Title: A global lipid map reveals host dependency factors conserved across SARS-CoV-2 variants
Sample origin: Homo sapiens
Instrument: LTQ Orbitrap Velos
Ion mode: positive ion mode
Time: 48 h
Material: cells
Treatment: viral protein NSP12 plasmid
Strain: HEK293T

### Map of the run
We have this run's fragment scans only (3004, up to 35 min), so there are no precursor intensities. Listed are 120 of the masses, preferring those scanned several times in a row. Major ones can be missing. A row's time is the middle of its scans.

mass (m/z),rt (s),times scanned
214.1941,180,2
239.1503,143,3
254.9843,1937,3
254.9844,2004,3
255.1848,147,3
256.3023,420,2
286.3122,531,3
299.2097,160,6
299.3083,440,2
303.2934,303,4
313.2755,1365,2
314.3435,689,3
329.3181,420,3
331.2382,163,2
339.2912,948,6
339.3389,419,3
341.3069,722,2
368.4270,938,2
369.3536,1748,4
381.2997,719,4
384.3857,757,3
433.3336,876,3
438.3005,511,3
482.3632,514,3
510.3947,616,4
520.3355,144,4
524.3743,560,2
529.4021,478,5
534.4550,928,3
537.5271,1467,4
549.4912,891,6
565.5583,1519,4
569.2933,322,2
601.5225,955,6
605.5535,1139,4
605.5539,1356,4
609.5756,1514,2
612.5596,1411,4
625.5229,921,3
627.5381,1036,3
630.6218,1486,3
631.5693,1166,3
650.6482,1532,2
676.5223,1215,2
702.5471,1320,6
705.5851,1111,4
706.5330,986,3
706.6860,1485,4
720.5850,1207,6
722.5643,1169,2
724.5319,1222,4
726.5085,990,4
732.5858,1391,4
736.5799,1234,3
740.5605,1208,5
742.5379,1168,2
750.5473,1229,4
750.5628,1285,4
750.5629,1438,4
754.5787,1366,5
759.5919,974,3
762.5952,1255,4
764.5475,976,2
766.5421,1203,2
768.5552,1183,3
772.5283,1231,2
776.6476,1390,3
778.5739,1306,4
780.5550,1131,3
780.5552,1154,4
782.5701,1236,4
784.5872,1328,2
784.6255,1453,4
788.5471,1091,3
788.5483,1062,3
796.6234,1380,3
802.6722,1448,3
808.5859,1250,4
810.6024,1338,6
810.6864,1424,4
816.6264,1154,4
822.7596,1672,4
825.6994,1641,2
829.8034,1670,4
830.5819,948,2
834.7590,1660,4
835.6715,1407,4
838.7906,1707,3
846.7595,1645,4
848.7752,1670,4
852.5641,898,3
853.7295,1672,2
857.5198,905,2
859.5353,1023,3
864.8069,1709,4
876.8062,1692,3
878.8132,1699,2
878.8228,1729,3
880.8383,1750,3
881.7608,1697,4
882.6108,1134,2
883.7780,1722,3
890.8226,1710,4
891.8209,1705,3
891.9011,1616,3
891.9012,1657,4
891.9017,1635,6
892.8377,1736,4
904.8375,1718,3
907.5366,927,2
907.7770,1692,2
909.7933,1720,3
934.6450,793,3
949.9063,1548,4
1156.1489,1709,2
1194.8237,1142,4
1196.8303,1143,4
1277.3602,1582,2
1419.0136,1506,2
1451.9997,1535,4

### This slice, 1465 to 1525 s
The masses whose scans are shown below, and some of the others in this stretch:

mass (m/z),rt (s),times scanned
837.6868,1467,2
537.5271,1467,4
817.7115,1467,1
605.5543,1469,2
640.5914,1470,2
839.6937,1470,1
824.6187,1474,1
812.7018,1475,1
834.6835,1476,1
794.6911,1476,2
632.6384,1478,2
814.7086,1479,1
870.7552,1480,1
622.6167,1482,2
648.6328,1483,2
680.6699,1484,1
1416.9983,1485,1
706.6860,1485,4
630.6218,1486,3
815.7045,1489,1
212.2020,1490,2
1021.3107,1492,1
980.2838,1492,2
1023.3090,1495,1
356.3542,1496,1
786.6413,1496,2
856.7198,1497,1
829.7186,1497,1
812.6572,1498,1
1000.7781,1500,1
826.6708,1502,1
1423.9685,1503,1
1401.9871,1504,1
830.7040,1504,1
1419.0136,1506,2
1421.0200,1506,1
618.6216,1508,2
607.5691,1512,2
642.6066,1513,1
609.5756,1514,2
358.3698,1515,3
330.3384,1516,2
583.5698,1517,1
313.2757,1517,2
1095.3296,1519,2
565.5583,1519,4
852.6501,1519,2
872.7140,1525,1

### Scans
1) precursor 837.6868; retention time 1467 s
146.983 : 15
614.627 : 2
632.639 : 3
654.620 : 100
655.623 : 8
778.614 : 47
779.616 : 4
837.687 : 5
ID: Probably SM 42:1;O2, C47H95N2O6P, as [M+Na]+.
Peak formulas, by exact mass: 146.983 C2H5NaO4P+; 654.620 C42H81NNaO2+; 778.614 C44H86NNaO6P+; 837.687 C47H95N2NaO6P+ precursor

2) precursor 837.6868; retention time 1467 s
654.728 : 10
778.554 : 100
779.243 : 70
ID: Composition C47H95N2NaO6P+; not identified further. This scan alone may not settle the call. Much of the strong signal is not assigned to this ion.

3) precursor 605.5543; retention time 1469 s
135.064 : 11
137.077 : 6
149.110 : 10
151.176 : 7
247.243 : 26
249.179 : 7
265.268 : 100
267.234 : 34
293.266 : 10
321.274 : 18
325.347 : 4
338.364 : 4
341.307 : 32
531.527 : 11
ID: Best ion formula, uncertain: C39H73O4+.

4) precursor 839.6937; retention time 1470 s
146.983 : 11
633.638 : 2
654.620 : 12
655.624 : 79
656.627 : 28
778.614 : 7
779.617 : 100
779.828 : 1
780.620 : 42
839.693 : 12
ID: Best ion formula, uncertain: C47H95N2NaO6P+. What was isolated is the M+2 isotope of that ion.

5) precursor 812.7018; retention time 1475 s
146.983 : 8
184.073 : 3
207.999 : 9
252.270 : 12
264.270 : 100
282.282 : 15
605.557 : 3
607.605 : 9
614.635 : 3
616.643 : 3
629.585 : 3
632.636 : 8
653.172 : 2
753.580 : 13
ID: Fragments are those of a hexosylceramide. Mass fits HexCer 18:1;O2/24:0, C48H93NO8, as [M+H]+. Double-bond positions are not determined.
Peak formulas, by exact mass: 252.270 C17H34N+; 264.270 C18H34N+; 282.282 C18H36NO+; 607.605 C40H79O3+

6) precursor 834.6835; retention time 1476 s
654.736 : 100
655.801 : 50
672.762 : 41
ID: Appears at about the same time as scan 5, and the two masses fit one molecule, C48H93NO8, as [M+H]+ there and [M+Na]+ here. The ion is then C48H93NNaO8+.

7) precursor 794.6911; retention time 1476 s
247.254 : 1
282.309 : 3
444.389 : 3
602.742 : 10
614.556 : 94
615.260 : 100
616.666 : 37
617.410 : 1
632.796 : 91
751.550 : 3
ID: Composition C48H92NO7+; not identified further. This scan alone may not settle the call. Much of the strong signal is not assigned to this ion.

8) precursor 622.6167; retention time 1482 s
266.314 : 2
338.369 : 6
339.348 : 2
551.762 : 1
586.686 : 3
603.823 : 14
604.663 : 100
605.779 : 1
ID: Best ion formula, uncertain: C40H80NO3+. Much of the strong signal is not assigned to this ion.

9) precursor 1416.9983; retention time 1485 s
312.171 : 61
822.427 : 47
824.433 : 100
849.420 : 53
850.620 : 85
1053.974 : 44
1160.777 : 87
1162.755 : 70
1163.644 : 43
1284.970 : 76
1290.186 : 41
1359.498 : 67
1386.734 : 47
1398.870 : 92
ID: Best ion formula, uncertain: C77H144NO17P2+.

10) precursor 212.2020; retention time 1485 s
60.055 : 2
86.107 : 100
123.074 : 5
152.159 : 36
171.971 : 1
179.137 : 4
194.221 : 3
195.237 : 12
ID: Best ion formula, uncertain: C13H26NO+. Much of the strong signal is not assigned to this ion.

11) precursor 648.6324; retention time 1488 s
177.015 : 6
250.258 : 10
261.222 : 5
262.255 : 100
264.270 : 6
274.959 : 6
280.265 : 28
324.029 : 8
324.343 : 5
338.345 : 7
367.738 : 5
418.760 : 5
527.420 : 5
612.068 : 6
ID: C42H82NO3+; most likely C42H81NO3 as [M+H]+. No structure assigned. This scan alone may not settle the call.
Peak formulas, by exact mass: 261.222 C18H29O+; 262.255 C18H32N+; 264.270 C18H34N+; 280.265 C18H34NO+

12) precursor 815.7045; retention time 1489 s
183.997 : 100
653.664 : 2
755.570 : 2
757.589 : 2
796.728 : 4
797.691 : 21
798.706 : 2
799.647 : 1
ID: Best ion formula, uncertain: C47H96N2O6P+. This scan alone may not settle the call. Much of the strong signal is not assigned to this ion.

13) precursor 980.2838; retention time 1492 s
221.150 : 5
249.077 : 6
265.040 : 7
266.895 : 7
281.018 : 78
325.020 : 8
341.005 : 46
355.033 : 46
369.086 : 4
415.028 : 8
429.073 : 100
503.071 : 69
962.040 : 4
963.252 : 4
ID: Likely siloxane background ion. This scan alone may not settle the call.

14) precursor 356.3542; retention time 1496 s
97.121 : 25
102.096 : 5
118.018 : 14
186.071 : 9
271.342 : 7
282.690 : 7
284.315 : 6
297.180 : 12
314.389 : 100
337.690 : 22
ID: Best ion formula, uncertain: C22H46NO2+. Much of the strong signal is not assigned to this ion.

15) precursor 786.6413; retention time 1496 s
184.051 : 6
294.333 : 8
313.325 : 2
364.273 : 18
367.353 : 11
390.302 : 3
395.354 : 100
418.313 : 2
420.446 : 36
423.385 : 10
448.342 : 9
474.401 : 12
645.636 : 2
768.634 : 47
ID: Composition C45H89NO7P+; not identified further.

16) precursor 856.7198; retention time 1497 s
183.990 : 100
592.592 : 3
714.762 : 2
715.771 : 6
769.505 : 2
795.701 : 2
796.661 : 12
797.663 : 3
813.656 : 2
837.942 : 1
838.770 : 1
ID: Best ion formula, uncertain: C50H99NO7P+. This scan alone may not settle the call. Much of the strong signal is not assigned to this ion.

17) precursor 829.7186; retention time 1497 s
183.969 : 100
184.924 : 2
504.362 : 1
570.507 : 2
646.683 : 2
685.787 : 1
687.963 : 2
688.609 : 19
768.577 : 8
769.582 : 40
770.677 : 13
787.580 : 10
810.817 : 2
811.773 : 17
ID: Best ion formula, uncertain: C48H98N2O6P+. This scan alone may not settle the call.

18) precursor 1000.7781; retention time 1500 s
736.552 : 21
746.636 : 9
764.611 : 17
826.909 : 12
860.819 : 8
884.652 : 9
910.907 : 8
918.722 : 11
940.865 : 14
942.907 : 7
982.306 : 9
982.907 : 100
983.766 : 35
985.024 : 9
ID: Best ion formula, uncertain: C60H107NO8P+. This scan alone may not settle the call.

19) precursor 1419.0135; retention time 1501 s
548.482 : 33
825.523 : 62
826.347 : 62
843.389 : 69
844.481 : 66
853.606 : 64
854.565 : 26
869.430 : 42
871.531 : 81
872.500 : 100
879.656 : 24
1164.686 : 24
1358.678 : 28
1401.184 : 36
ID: Best ion formula, uncertain: C77H146NO17P2+. This scan alone may not settle the call. Much of the strong signal is not assigned to this ion.

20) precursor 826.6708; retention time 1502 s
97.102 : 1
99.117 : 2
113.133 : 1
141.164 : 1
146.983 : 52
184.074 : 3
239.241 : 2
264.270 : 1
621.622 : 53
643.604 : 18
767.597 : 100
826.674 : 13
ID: C46H94NNaO7P+; most likely C46H94NO7P as [M+Na]+. No structure assigned. Class: Glycerophospholipids.
Peak formulas, by exact mass: 146.983 C2H5NaO4P+; 621.622 C41H81O3+; 643.604 C41H80NaO3+; 767.597 C43H85NaO7P+; 826.674 C46H94NNaO7P+ precursor

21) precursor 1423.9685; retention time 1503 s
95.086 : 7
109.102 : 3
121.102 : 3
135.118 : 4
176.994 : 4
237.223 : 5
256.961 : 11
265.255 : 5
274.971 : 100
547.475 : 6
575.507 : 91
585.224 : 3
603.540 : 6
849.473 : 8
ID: A weak lead: CL 68:4, C77H142O17P2, [M+Na]+.
Peak formulas, by exact mass: 95.086 C7H11+; 135.118 C10H15+; 237.223 C16H29O+; 256.961 C3H8NaO8P2+; 265.255 C18H33O+; 274.971 C3H10NaO9P2+

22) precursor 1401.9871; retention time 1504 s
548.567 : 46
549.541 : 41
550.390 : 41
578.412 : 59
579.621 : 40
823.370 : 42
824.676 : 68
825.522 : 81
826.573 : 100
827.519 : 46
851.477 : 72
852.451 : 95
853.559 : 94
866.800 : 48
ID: Appears at about the same time as scan 21, and together they fit one molecule, C77H142O17P2, as [M+Na]+ there and [M+H]+ here. So this ion is probably C77H143O17P2+.

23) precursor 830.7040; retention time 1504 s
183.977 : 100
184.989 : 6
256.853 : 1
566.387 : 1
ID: Best ion formula, uncertain: C48H97NO7P+. This scan alone may not settle the call.

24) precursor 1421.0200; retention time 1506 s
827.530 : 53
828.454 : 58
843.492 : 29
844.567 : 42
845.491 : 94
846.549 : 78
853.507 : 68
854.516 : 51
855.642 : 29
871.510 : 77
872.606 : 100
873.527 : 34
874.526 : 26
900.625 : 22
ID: Best ion formula, uncertain: C77H146NO17P2+. What was isolated is the M+2 isotope of that ion.

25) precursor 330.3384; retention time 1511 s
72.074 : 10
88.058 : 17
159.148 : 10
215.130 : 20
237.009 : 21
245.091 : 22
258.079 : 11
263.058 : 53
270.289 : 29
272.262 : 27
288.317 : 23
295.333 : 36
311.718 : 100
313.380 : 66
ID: Best ion formula, uncertain: C20H44NO2+. Much of the strong signal is not assigned to this ion.

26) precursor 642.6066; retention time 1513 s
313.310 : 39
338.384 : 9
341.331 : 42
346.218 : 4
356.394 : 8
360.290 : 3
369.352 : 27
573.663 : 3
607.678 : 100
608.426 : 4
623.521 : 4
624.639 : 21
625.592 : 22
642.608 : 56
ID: Best ion formula, uncertain: C39H80NO5+. This scan alone may not settle the call.

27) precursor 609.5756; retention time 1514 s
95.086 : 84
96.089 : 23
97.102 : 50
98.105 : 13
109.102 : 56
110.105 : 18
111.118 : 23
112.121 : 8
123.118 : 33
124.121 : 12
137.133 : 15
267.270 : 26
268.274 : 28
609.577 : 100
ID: Low-mass fragments fit 137.133 C10H17+, 123.118 C9H15+, 111.118 C8H15+, 109.102 C8H13+, 97.102 C7H13+, 95.086 C7H11+. Ranked ion formulas (unconfirmed): C41H73N2O+, score 0.22. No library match.

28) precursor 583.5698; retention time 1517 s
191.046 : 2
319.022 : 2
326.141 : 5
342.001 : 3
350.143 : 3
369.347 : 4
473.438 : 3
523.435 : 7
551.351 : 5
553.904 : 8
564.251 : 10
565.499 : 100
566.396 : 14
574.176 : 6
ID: Composition C37H75O4+; not identified further. This scan alone may not settle the call. Much of the strong signal is not assigned to this ion.

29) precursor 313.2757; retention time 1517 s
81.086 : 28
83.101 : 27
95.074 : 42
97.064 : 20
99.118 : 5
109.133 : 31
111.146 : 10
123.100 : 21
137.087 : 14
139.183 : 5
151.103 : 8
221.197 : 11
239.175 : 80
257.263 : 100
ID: Composition C19H37O3+; not identified further. This scan alone may not settle the call. Much of the strong signal is not assigned to this ion.

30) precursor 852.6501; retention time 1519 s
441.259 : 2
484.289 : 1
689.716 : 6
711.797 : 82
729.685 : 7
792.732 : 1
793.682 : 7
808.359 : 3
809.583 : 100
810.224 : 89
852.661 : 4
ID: Composition C47H92NNaO8P+; not identified further. This scan alone may not settle the call. Much of the strong signal is not assigned to this ion.

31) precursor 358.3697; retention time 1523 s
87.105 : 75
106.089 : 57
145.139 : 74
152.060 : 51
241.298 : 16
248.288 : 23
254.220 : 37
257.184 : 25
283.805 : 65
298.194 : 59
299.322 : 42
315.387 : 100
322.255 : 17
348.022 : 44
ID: Best ion formula, uncertain: C22H48NO2+.

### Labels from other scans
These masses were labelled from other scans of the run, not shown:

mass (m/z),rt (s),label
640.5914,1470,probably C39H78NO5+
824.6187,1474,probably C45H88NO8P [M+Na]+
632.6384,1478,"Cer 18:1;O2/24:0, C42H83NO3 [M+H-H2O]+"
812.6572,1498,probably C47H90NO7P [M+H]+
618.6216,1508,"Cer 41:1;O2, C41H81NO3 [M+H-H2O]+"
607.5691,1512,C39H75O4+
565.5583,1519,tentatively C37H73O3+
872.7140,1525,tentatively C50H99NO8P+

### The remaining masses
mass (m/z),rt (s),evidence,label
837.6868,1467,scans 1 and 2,"likely SM 42:1;O2, C47H95N2O6P [M+Na]+"
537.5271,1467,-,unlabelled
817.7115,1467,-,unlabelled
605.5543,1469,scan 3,tentatively C39H73O4+
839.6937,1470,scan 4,perhaps an isotope peak of C47H95N2NaO6P+
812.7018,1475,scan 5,"HexCer 18:1;O2/24:0, C48H93NO8 [M+H]+"
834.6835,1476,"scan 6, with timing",probably [M+Na]+ of the molecule that gives 812.7018 (HexCer 18:1;O2/24:0)
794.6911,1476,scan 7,probably C48H92NO7+ (the spectrum may be mixed)
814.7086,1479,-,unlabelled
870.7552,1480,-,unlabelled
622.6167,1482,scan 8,tentatively C40H80NO3+ (the spectrum may be mixed)
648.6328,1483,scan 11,probably C42H81NO3 [M+H]+
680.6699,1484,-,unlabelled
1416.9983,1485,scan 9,tentatively C77H144NO17P2+
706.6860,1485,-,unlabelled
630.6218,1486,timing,probably [M+H-H2O]+ of the molecule that gives 648.6328 (C42H81NO3)
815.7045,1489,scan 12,tentatively C47H96N2O6P+ (the spectrum may be mixed)
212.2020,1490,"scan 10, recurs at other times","tentatively C13H26NO+ (the spectrum may be mixed) (perhaps background, or a peak's tail)"
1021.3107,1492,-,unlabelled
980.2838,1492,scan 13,probably a siloxane background ion
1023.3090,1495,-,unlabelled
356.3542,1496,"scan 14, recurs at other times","tentatively C22H46NO2+ (the spectrum may be mixed) (perhaps background, or a peak's tail)"
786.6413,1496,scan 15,probably C45H89NO7P+
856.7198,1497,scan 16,tentatively C50H99NO7P+ (the spectrum may be mixed)
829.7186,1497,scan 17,tentatively C48H98N2O6P+
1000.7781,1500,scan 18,tentatively C60H107NO8P+
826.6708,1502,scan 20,probably C46H94NO7P [M+Na]+
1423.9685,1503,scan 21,"tentatively CL 68:4, C77H142O17P2 [M+Na]+"
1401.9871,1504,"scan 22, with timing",probably [M+H]+ of the molecule that gives 1423.9685 (tentatively CL 68:4)
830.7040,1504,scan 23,tentatively C48H97NO7P+
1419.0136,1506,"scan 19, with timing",probably [M+NH4]+ of the molecule that gives 1423.9685 (tentatively CL 68:4)
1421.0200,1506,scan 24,perhaps an isotope peak of C77H146NO17P2+
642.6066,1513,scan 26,tentatively C39H80NO5+
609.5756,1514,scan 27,unlabelled
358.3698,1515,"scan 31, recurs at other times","tentatively C22H48NO2+ (perhaps background, or a peak's tail)"
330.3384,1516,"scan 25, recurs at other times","tentatively C20H44NO2+ (the spectrum may be mixed) (perhaps background, or a peak's tail)"
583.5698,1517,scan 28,probably C37H75O4+ (the spectrum may be mixed)
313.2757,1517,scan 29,probably C19H37O3+ (the spectrum may be mixed)
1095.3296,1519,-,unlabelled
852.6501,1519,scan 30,probably C47H92NNaO8P+ (the spectrum may be mixed)

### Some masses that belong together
- At 1475 s, 2 masses probably come from one molecule, HexCer 18:1;O2/24:0 (C48H93NO8): 812.7018 [M+H]+ and 834.6835 [M+Na]+.
- At 1483 s, 2 masses probably come from one molecule, C42H81NO3: 648.6328 [M+H]+ and 630.6218 [M+H-H2O]+.
- At 1503 s, 3 masses probably come from one molecule, tentatively CL 68:4 (C77H142O17P2): 1423.9685 [M+Na]+, 1401.9871 [M+H]+ and 1419.0136 [M+NH4]+.